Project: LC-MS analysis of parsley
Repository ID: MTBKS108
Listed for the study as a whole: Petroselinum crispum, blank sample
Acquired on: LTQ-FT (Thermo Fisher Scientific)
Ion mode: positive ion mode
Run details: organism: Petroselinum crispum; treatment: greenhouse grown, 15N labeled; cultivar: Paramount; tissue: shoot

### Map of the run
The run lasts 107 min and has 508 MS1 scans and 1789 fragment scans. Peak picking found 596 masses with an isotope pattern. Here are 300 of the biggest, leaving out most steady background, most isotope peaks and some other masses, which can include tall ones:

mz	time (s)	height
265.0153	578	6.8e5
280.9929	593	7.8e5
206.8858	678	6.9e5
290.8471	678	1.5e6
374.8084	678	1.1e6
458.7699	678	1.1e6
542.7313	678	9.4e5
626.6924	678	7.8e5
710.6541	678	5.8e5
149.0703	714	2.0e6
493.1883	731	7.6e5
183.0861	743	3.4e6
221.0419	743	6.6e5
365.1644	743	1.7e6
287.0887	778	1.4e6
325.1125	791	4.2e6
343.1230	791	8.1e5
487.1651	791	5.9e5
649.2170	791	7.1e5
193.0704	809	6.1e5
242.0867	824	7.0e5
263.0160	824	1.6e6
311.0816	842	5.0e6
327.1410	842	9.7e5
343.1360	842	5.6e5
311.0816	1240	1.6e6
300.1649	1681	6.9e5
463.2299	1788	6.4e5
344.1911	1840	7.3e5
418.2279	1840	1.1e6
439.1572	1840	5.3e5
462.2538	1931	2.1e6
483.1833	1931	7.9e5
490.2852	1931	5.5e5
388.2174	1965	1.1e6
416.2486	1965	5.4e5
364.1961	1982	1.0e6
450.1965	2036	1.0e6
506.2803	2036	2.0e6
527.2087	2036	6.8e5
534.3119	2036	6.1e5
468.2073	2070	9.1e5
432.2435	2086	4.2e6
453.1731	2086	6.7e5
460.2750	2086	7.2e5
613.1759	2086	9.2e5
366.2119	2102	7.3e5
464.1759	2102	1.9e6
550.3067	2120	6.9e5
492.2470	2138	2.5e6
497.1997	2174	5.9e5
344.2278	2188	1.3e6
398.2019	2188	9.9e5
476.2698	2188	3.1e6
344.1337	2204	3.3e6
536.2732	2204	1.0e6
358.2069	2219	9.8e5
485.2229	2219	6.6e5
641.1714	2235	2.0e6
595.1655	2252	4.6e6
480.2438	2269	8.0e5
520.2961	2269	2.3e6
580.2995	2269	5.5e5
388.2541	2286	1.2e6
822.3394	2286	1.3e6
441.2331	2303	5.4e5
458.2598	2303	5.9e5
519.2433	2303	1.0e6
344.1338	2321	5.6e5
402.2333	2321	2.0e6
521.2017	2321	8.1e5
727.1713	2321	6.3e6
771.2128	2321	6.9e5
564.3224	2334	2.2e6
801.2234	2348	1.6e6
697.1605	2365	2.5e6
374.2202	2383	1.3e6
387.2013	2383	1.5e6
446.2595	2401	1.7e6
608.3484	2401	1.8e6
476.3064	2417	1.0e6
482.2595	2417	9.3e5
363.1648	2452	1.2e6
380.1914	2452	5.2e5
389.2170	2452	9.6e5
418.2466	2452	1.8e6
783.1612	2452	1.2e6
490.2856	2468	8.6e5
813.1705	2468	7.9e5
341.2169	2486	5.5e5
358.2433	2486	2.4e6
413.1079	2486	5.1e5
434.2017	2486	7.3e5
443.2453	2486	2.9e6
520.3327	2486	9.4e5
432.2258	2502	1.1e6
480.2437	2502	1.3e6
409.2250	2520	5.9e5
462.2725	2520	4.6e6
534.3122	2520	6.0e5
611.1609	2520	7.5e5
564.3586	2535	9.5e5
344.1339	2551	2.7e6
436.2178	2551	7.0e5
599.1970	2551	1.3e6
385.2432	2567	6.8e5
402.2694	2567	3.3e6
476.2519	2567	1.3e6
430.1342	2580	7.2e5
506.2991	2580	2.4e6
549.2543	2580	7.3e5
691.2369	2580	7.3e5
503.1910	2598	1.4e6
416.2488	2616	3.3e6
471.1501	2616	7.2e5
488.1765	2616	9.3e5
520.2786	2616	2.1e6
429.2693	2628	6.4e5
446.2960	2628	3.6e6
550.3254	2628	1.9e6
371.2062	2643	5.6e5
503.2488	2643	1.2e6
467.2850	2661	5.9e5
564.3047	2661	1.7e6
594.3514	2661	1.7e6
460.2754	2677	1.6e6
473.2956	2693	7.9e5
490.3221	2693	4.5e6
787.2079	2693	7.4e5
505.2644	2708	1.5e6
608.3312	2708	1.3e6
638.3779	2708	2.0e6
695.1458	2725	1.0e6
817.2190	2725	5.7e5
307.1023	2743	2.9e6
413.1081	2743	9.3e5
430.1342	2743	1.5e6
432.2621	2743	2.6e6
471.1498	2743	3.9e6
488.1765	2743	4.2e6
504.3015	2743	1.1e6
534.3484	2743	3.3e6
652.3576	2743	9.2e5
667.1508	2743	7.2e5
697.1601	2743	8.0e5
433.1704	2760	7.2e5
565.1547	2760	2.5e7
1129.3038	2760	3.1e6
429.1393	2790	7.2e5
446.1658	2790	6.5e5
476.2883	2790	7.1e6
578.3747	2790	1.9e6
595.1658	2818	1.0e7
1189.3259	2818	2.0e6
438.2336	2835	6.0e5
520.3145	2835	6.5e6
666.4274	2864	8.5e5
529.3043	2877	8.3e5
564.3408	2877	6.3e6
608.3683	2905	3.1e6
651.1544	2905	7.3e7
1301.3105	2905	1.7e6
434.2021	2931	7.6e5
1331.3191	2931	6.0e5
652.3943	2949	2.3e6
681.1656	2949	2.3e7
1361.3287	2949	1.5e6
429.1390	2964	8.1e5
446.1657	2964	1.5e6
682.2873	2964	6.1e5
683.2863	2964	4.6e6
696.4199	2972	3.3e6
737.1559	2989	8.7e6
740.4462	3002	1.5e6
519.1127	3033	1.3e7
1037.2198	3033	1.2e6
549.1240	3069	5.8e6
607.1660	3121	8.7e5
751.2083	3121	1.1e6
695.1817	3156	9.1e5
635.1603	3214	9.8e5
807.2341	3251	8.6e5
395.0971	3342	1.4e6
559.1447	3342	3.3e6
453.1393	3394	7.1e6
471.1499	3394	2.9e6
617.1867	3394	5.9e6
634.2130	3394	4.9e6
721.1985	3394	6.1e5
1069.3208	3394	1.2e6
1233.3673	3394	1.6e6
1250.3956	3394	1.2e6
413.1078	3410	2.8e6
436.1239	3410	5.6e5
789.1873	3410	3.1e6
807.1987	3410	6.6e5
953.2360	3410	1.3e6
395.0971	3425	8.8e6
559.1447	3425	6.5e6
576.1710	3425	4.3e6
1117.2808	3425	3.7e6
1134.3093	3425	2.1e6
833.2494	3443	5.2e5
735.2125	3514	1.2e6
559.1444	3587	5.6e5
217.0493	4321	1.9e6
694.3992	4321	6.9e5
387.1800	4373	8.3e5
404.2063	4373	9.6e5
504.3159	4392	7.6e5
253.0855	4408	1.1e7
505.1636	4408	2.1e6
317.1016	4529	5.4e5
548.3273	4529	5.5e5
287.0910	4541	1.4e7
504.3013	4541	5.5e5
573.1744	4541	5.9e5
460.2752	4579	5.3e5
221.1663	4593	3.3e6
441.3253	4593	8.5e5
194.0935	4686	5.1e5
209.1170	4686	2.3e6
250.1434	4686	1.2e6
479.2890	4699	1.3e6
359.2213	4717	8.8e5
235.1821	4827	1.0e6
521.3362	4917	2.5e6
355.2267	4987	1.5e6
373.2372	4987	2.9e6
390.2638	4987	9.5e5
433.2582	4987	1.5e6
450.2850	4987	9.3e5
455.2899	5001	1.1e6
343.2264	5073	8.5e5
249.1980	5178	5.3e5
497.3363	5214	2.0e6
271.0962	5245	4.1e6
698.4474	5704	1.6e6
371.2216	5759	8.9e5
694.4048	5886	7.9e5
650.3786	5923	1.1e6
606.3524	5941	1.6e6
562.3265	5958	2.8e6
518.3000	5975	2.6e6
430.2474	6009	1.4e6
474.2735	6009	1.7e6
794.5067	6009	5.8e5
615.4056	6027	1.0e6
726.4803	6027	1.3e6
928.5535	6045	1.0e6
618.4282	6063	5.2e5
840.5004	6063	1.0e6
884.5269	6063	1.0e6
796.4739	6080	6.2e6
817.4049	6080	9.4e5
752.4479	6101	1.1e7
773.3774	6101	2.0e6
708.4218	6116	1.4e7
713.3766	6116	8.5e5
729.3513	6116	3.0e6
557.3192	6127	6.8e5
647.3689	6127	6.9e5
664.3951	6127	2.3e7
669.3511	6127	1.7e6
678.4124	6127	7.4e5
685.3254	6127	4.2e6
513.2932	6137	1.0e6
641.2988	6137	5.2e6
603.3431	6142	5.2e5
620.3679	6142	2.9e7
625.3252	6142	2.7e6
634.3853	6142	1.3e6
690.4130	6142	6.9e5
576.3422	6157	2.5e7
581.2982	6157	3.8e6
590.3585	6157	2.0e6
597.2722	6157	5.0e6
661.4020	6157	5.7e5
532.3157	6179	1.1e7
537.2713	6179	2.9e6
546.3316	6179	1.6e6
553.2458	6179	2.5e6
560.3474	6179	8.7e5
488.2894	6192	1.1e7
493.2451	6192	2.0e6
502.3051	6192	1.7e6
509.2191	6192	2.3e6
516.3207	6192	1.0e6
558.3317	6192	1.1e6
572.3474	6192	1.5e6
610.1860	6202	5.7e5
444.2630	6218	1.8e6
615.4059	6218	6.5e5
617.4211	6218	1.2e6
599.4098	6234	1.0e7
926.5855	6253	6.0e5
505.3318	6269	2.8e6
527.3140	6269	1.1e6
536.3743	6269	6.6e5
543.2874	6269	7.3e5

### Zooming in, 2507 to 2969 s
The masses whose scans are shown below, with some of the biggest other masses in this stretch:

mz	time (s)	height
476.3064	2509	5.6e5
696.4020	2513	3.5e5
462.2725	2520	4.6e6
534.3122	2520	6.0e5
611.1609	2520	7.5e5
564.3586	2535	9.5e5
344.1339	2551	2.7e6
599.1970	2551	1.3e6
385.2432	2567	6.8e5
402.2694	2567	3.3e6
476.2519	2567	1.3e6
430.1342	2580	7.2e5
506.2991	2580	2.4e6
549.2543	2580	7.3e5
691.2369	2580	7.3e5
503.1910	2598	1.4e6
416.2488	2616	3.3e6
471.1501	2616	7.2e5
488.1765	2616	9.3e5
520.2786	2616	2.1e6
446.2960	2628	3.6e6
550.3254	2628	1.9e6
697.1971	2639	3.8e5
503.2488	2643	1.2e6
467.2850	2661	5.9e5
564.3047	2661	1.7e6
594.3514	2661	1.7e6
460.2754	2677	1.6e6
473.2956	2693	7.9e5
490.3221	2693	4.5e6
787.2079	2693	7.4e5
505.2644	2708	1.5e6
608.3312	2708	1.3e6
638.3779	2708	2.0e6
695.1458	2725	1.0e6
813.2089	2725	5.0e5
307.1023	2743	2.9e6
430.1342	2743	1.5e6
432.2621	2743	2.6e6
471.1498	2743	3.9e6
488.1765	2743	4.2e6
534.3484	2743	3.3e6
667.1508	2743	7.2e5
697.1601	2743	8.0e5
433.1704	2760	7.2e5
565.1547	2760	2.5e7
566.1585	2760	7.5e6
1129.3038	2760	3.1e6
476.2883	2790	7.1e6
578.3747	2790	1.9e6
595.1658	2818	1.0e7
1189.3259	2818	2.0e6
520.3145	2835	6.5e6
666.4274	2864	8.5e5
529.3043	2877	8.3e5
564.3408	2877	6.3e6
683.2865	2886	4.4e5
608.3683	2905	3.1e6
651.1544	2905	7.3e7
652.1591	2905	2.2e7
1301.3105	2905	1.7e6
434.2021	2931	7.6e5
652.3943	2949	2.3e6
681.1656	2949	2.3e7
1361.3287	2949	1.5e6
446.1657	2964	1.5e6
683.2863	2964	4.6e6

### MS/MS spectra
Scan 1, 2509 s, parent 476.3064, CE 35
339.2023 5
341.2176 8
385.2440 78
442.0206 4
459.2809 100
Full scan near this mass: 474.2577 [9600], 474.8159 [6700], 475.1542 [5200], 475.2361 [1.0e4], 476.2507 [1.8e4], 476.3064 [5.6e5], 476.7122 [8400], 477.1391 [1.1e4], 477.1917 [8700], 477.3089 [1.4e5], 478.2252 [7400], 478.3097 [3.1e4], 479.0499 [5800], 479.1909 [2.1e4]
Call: Losses from the precursor: NH3 to 459.2809, C3H9NO2 to 385.2440. No confident formula. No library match.

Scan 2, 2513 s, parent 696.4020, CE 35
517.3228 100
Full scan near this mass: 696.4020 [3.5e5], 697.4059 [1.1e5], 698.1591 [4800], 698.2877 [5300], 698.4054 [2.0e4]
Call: Tentative formulas, best first: C29H62NO17+, score 0.49. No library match.

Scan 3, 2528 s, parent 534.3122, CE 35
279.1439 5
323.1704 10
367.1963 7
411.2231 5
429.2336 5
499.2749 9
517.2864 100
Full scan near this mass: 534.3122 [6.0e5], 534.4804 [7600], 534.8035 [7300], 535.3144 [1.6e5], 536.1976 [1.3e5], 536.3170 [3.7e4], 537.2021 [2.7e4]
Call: Best ion formula, uncertain: C22H48NO13+.
Peak formulas, by exact mass:
  517.2864 C22H45O13+ (loss of NH3)
  499.2749 C22H43O12+ (loss of H2O + NH3)
  429.2336 C18H37O11+
  279.1439 C12H23O7+

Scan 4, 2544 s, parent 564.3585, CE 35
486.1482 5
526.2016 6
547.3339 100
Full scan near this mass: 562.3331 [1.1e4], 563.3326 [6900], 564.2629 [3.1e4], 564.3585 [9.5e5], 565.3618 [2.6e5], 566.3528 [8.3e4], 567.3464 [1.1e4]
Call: Likely dodecaethylene glycol, OCCOCCOCCOCCOCCOCCOCCOCCOCCOCCOCCOCCO (C24H50O13, [M+NH4]+). A better scan would help confirm this.
Peak formulas, by exact mass:
  547.3339 C24H51O13+ (loss of NH3)
Candidates for C24H50O13 [M+NH4]+, with the chance of each:
  dodecaethylene glycol, OCCOCCOCCOCCOCCOCCOCCOCCOCCOCCOCCOCCO, p=76%
  none of these, p=24%

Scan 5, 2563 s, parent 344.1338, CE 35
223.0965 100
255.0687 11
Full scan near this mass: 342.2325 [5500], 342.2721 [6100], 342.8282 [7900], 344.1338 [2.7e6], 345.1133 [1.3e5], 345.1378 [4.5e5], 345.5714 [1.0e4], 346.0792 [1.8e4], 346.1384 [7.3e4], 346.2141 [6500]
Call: Ion formula C15H22NO8+; adduct and structure open.
Peak formulas, by exact mass:
  223.0965 C12H15O4+

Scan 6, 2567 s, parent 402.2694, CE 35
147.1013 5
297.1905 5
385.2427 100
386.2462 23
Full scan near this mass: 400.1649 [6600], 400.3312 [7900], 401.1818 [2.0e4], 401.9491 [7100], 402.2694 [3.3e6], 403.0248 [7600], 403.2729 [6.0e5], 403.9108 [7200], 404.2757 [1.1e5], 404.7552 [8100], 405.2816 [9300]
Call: Tentatively COCCOCCOCCOCCOCCOCCOCCOCCO (C17H36O9, [M+NH4]+).
Peak formulas, by exact mass:
  385.2427 C17H37O9+ (loss of NH3)
  297.1905 C13H29O7+
  147.1013 C7H15O3+
Candidates for C17H36O9 [M+NH4]+, with the chance of each:
  COCCOCCOCCOCCOCCOCCOCCOCCO, p=51%
  none of these, p=49%

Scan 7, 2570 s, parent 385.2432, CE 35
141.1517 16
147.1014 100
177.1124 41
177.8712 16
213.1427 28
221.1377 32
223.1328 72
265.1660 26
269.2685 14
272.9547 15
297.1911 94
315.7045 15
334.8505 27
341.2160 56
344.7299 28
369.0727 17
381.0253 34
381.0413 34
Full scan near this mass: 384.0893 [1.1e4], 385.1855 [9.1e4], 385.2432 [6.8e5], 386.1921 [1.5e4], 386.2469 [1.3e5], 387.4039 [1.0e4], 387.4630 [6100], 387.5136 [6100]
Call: Appears at about the same time as scan 6, and the two masses fit one molecule, C17H36O9, as [M+NH4]+ there and [M+H]+ here. That would make the ion C17H37O9+.

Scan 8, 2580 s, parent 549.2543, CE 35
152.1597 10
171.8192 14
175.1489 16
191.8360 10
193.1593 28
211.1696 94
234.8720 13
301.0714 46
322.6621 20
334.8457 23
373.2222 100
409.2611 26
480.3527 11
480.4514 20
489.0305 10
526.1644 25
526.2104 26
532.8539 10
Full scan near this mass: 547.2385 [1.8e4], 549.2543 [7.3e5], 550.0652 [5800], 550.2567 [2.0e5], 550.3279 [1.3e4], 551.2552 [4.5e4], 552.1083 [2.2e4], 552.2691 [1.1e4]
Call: Ion C25H41O13+, likely [M+H]+ of C25H40O13; structure open.
Peak formulas, by exact mass:
  373.2222 C19H33O7+
  301.0714 C16H13O6+
  211.1696 C13H23O2+
  193.1593 C13H21O+
  175.1489 C13H19+
Candidates for C25H40O13 [M+H]+, with the chance of each:
  CC1=CC(=O)CC(C)(C)C1CCC(C)OC1OC(CO)C(O)C(O)C1OC1OC(C(=O)O)C(O)C(O)C1O, p=18%
  CC1=CC(=O)CC(C)(C)C1CCC(C)OC1OC(COC2OC(C(=O)O)C(O)C(O)C2O)C(O)C(O)C1O (in silico), p=10%
  none of these, p=72%

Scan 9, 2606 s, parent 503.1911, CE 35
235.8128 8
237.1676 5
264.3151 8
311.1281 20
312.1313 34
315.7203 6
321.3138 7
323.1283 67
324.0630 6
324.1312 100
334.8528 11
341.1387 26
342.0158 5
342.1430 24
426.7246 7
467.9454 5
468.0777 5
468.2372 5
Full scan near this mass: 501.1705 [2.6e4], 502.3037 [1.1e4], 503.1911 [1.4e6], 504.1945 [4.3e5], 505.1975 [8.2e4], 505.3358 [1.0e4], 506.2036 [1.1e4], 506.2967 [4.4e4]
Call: Best ion formula, uncertain: C26H31O10+. A better scan would help confirm this.

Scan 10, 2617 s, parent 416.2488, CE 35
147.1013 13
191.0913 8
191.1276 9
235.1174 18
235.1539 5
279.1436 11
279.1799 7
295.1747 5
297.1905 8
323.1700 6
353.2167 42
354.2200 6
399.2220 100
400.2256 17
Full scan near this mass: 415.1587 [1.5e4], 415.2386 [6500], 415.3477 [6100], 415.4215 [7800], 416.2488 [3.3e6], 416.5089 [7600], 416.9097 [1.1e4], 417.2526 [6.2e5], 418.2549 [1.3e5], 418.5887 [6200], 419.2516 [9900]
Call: Losses from the precursor: NH3 to 399.2220. Tentative formulas, best first: C17H38NO10+, score 0.85. If right, neutral C17H34O10, [M+NH4]+. If C17H38NO10+: fragments: 399.2220 C17H35O10+, 353.2167 C16H33O8+, 323.1700 C14H27O8+, 297.1905 C13H29O7+, 295.1747 C13H27O7+, 279.1799 C13H27O6+, 235.1539 C11H23O5+, 191.1276 C9H19O4+, 191.0913 C8H15O5+, 147.1013 C7H15O3+. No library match.

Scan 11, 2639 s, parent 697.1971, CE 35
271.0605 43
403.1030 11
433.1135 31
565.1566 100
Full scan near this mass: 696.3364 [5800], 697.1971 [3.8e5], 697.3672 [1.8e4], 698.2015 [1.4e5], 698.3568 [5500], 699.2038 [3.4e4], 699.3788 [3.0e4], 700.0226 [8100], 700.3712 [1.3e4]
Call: Ion C31H37O18+, likely [M+H]+ of C31H36O18; structure open.
Peak formulas, by exact mass:
  565.1566 C26H29O14+
  433.1135 C21H21O10+
  403.1030 C20H19O9+
  271.0605 C15H11O5+

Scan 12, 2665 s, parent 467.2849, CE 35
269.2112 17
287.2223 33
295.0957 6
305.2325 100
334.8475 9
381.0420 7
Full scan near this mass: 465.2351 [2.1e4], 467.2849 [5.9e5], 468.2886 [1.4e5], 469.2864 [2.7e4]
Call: Ion formula C22H43O10+; adduct and structure open.
Peak formulas, by exact mass:
  305.2325 C16H33O5+
  287.2223 C16H31O4+
  269.2112 C16H29O3+

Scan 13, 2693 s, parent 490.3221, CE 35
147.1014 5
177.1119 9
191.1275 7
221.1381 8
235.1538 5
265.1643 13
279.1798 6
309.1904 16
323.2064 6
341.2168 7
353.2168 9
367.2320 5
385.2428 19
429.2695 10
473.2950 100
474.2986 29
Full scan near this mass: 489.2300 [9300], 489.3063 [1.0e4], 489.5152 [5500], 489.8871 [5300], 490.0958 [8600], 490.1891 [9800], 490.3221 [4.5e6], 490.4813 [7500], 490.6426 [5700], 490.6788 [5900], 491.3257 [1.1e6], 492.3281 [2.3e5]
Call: Best ion formula, uncertain: C21H48NO11+. This spectrum alone may not be enough to confirm it.
Peak formulas, by exact mass:
  473.2950 C21H45O11+ (loss of NH3)
  429.2695 C19H41O10+ (loss of C2H7NO)
  385.2428 C17H37O9+
  341.2168 C15H33O8+
  265.1643 C12H25O6+
  235.1538 C11H23O5+
  221.1381 C10H21O5+
  191.1275 C9H19O4+
  177.1119 C8H17O4+
  147.1014 C7H15O3+
Candidates for C21H44O11 [M+NH4]+, with the chance of each:
  COCCOCCOCCOCCOCCOCCOCCOCCOCCOCCO, p=40%
  none of these, p=60%

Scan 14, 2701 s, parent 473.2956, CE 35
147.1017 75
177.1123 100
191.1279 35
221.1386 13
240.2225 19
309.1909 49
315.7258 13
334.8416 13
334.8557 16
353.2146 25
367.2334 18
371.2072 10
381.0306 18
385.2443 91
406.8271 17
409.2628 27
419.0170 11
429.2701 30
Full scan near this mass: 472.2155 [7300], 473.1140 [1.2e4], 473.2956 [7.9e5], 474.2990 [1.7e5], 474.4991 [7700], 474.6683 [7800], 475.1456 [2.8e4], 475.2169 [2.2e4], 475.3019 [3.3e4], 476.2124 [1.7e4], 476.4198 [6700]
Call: Appears at about the same time as scan 13, whose fragments include this mass, so it may be a piece broken off in the ion source. From this scan alone: Ion C21H45O11+, likely [M+H]+ of C21H44O11; structure open.
Peak formulas, by exact mass:
  429.2701 C19H41O10+ (loss of C2H4O)
  385.2443 C17H37O9+ (loss of C4H8O2)
  371.2072 C19H31O7+
  367.2334 C17H35O8+
  309.1909 C14H29O7+
  221.1386 C10H21O5+
  191.1279 C9H19O4+
  177.1123 C8H17O4+
  147.1017 C7H15O3+
Candidates for C21H44O11 [M+H]+, with the chance of each:
  COCCOCCOCCOCCOCCOCCOCCOCCOCCOCCO, p=38%
  OCCCOCCOCCOCCOCCOCCOCCOCCOCCOCCO (in silico), p=4%
  none of these, p=58%

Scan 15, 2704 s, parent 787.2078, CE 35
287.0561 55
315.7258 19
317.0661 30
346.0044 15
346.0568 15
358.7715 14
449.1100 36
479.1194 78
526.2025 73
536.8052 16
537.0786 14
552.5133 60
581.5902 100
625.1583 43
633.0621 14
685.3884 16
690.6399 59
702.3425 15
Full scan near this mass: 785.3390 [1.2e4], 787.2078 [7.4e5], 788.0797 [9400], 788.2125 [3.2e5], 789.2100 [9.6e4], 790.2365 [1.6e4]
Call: Best ion formula, uncertain: C37H39O19+. Much of the strong signal is not assigned to this ion.

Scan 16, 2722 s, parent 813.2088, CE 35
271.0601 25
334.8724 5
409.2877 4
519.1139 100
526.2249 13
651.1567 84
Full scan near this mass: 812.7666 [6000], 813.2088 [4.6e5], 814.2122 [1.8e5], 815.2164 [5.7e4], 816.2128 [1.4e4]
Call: Ion formula C35H41O22+; adduct and structure open.
Peak formulas, by exact mass:
  651.1567 C29H31O17+
  519.1139 C24H23O13+
  271.0601 C15H11O5+

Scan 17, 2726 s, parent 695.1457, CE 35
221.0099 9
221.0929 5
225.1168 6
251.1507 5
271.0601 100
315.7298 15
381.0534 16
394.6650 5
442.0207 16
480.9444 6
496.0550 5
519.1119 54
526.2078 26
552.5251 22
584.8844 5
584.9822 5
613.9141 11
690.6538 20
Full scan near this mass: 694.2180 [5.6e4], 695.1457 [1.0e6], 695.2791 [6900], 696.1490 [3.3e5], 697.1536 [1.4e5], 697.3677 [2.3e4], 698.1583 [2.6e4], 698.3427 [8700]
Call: Best ion formula, uncertain: C30H31O19+.
Peak formulas, by exact mass:
  519.1119 C24H23O13+
  442.0207 C13H14O17+•
  271.0601 C15H11O5+
Candidates for C30H30O19 [M+H]+, with the chance of each:
  Apigenin 7-glucuronide-4'-(6''-malonylglucoside), O=C(O)CC(=O)OCC1OC(Oc2ccc(-c3cc(=O)c4c(O)cc(OC5OC(C(=O)O)C(O)C(O)C5O)cc4o3)cc2)C(O)C(O)C1O, p=10%
  none of these, p=90%

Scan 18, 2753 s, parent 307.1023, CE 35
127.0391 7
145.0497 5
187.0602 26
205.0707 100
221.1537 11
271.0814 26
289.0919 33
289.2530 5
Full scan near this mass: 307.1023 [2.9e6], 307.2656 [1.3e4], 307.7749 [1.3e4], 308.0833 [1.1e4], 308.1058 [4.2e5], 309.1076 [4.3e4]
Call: Ion formula C12H19O9+; adduct and structure open.
Peak formulas, by exact mass:
  289.0919 C12H17O8+ (loss of H2O)
  271.0814 C12H15O7+ (loss of 2 H2O)
  205.0707 C8H13O6+
  187.0602 C8H11O5+
  145.0497 C6H9O4+
  127.0391 C6H7O3+

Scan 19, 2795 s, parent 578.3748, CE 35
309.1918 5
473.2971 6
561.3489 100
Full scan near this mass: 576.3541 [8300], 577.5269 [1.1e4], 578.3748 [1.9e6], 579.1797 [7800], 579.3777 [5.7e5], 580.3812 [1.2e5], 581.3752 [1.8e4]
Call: Losses from the precursor: NH3 to 561.3489. No confident formula. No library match.

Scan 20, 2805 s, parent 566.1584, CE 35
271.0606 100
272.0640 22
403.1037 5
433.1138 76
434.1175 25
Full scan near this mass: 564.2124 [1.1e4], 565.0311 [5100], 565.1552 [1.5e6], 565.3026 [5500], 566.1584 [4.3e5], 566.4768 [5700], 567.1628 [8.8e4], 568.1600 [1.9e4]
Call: Tentatively Ambocin, O=c1c(-c2ccc(O)cc2)coc2cc(OC3OC(COC4OCC(O)(CO)C4O)C(O)C(O)C3O)cc(O)c12 or a related isomer (C26H28O14, [M+H]+). What was isolated is the M+1 isotope of that ion.

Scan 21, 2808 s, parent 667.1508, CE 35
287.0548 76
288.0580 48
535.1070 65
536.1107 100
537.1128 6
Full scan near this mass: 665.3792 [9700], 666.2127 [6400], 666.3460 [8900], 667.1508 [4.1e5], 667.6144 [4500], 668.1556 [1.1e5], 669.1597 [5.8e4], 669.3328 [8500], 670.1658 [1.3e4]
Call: Ion formula C29H31O18+; adduct and structure open.
Peak formulas, by exact mass:
  535.1070 C24H23O14+
  287.0548 C15H11O6+

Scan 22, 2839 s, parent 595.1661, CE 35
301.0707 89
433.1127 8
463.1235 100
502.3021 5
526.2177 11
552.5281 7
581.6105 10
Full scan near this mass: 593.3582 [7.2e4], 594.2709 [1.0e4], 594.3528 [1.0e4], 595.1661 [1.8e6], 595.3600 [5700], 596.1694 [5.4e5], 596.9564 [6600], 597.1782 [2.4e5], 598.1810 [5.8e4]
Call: Ion formula C27H31O15+; adduct and structure open. A better scan would help confirm this.
Peak formulas, by exact mass:
  463.1235 C22H23O11+
  433.1127 C21H21O10+
  301.0707 C16H13O6+
Candidates, with the chance of each:
  Peonidin 3-O-sambubioside, COc1cc(-c2[o+]c3cc(O)cc(O)c3cc2OC2OC(CO)C(O)C(O)C2OC2OCC(O)C(O)C2O)ccc1O as [M]+, p=4%
  COc1cc(-c2[o+]c3cc(O)cc(O)c3cc2OC2OC(CO)C(OC3OC(CO)C(O)C3O)C(O)C2O)ccc1O as [M]+, p=3%
  COc1ccc(-c2cc(=O)c3c(O)cc(OC4OC(CO)C(OC5OCC(O)C(O)C5O)C(O)C4O)cc3o2)cc1O as [M+H]+, p=3%
  none of these, p=90%

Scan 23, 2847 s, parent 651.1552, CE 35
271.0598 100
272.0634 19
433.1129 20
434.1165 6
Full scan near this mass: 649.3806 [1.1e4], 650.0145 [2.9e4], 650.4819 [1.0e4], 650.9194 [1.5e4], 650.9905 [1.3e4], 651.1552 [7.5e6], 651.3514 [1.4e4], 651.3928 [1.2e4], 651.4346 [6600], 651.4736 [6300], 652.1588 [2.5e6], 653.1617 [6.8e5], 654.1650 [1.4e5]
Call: Best ion formula, uncertain: C29H31O17+.
Peak formulas, by exact mass:
  433.1129 C21H21O10+
  271.0598 C15H11O5+
Candidates, with the chance of each:
  Apigenin 7-O-(6''-malonyl-apiosyl-glucoside), O=C(O)CC(=O)OCC1OC(OCC2OC(Oc3cc(O)c4c(=O)cc(-c5ccc(O)cc5)oc4c3)C(O)C(O)C2O)C(O)C1O as [M+H]+, p=12%
  O=C(O)CC(=O)OCC1OC(Oc2cc3c(O)cc(O)cc3[o+]c2-c2ccc(O)cc2)C(OC2OCC(O)C(O)C2O)C(O)C1O as [M]+, p=5%
  Malonylapiin, O=C(O)CC(=O)OCC1OC(Oc2cc(O)c3c(=O)cc(-c4ccc(O)cc4)oc3c2)C(OC2OCC(O)(CO)C2O)C(O)C1O as [M+H]+, p=3%
  none of these, p=80%

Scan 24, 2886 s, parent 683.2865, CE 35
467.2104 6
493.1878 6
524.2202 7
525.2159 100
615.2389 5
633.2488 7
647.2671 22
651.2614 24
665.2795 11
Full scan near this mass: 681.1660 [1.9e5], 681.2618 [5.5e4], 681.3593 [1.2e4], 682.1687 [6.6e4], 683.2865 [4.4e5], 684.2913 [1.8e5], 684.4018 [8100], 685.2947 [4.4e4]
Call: Losses from the precursor: CH4O to 651.2614, 2 H2O to 647.2671. Tentative formulas, best first: C28H47N2O17+, score 0.49. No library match.

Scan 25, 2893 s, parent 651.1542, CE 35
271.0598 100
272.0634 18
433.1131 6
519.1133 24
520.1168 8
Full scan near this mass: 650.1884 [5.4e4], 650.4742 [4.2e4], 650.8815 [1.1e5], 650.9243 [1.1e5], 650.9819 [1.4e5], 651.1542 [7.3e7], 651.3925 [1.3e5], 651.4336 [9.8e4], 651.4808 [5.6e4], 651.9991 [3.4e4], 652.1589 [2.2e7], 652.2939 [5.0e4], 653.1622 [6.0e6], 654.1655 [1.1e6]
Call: Ion C29H31O17+, likely [M+H]+ of C29H30O17; structure open.
Peak formulas, by exact mass:
  519.1133 C24H23O13+
  433.1131 C21H21O10+
  271.0598 C15H11O5+

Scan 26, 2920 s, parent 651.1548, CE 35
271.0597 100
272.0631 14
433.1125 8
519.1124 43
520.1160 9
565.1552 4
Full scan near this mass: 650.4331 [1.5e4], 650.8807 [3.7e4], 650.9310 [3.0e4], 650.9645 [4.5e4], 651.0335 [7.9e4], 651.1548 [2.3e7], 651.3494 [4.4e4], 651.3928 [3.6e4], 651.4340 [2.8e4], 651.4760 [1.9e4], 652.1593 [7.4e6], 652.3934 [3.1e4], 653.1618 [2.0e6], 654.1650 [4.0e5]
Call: Ion C29H31O17+, likely [M+H]+ of C29H30O17; structure open.
Peak formulas, by exact mass:
  565.1552 C26H29O14+ (loss of C3H2O3)
  519.1124 C24H23O13+
  433.1125 C21H21O10+
  271.0597 C15H11O5+

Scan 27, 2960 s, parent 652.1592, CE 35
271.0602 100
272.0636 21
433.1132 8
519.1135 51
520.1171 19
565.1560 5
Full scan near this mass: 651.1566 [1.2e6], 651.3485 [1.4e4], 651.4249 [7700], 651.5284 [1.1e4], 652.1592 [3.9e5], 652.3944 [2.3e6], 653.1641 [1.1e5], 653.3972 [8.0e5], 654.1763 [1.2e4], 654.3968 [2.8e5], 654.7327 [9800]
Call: Ion formula C29H31O17+; adduct and structure open. What was isolated is the M+1 isotope of that ion. The spectrum may be mixed.

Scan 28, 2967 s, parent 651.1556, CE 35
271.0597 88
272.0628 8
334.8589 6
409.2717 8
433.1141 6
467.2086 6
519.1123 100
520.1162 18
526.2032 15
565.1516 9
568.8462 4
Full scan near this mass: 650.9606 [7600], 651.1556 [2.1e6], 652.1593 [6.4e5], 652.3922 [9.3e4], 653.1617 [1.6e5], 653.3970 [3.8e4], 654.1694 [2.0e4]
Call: Ion C29H31O17+, likely [M+H]+ of C29H30O17; structure open. A better scan would help confirm this.
Peak formulas, by exact mass:
  519.1123 C24H23O13+
  433.1141 C21H21O10+
  271.0597 C15H11O5+

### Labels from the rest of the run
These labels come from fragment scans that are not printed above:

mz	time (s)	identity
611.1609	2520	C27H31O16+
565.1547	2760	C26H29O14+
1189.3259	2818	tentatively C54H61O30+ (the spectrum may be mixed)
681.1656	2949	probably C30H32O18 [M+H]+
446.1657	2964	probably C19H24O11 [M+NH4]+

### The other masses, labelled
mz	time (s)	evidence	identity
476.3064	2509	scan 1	unlabelled
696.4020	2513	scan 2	unlabelled
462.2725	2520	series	likely a PEG-type polymer or detergent, in a series 44.026 Da apart in neutral mass
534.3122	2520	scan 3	tentatively C22H48NO13+, in a PEG-type series, so probably a contaminant
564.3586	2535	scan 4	likely dodecaethylene glycol, C24H50O13 [M+NH4]+, usually a lab contaminant
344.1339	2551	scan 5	C15H22NO8+
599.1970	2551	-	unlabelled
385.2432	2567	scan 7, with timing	probably [M+H]+ of the molecule that gives 402.2694 (tentatively COCCOCCOCCOCCOCCOCCOCCOCCO), usually a lab contaminant
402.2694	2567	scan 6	tentatively COCCOCCOCCOCCOCCOCCOCCOCCO, C17H36O9 [M+NH4]+, usually a lab contaminant
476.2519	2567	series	likely a PEG-type polymer or detergent, in a series 44.026 Da apart in neutral mass
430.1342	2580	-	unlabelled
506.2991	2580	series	likely a PEG-type polymer or detergent, in a series 44.026 Da apart in neutral mass
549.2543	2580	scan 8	probably C25H40O13 [M+H]+
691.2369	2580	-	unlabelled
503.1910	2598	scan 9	tentatively C26H31O10+
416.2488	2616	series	likely a PEG-type polymer or detergent, in a series 44.026 Da apart in neutral mass
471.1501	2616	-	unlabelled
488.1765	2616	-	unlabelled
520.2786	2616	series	likely a PEG-type polymer or detergent, in a series 44.026 Da apart in neutral mass
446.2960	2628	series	likely a PEG-type polymer or detergent, in a series 44.026 Da apart in neutral mass
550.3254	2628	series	likely a PEG-type polymer or detergent, in a series 44.026 Da apart in neutral mass
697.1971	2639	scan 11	probably C31H36O18 [M+H]+
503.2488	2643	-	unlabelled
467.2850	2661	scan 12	C22H43O10+
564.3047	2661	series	likely a PEG-type polymer or detergent, in a series 44.026 Da apart in neutral mass
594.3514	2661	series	likely a PEG-type polymer or detergent, in a series 44.026 Da apart in neutral mass
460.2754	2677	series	likely a PEG-type polymer or detergent, in a series 44.026 Da apart in neutral mass
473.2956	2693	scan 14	probably C21H44O11 [M+H]+
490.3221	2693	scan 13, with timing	probably [M+NH4]+ of the molecule that gives 473.2956 (C21H44O11)
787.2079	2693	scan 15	tentatively C37H39O19+ (the spectrum may be mixed)
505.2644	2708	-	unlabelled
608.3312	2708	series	likely a PEG-type polymer or detergent, in a series 44.026 Da apart in neutral mass
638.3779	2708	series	likely a PEG-type polymer or detergent, in a series 44.026 Da apart in neutral mass
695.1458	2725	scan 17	tentatively C30H31O19+
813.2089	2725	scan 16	C35H41O22+
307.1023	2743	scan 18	C12H19O9+
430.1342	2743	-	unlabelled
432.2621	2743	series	likely a PEG-type polymer or detergent, in a series 44.026 Da apart in neutral mass
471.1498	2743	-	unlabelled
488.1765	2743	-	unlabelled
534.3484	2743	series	likely a PEG-type polymer or detergent, in a series 44.026 Da apart in neutral mass
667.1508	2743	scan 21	C29H31O18+
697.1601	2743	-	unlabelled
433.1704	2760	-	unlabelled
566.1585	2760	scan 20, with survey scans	probably an isotope peak of 565.1547
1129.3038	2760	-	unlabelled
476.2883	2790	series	likely a PEG-type polymer or detergent, in a series 44.026 Da apart in neutral mass
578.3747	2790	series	likely a PEG-type polymer or detergent, in a series 44.026 Da apart in neutral mass
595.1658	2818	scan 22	probably C27H31O15+
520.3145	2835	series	likely a PEG-type polymer or detergent, in a series 44.026 Da apart in neutral mass
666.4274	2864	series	likely a PEG-type polymer or detergent, in a series 44.026 Da apart in neutral mass
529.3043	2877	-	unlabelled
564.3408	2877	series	likely a PEG-type polymer or detergent, in a series 44.026 Da apart in neutral mass
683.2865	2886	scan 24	unlabelled
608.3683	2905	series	likely a PEG-type polymer or detergent, in a series 44.026 Da apart in neutral mass
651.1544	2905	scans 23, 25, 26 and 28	probably C29H30O17 [M+H]+
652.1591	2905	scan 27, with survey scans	probably an isotope peak of 651.1544
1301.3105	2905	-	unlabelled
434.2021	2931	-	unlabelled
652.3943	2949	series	likely a PEG-type polymer or detergent, in a series 44.026 Da apart in neutral mass
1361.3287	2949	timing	probably [2M+H]+ of the molecule that gives 681.1656 (C30H32O18)
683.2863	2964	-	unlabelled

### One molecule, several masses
- At 2567 s, 2 masses probably come from one molecule, tentatively COCCOCCOCCOCCOCCOCCOCCOCCO (C17H36O9), usually a lab contaminant: 402.2694 [M+NH4]+ and 385.2432 [M+H]+.
- At 2693 s, 2 masses probably come from one molecule, C21H44O11: 473.2956 [M+H]+ and 490.3221 [M+NH4]+.
- At 2949 s, 2 masses probably come from one molecule, C30H32O18: 681.1656 [M+H]+ and 1361.3287 [2M+H]+.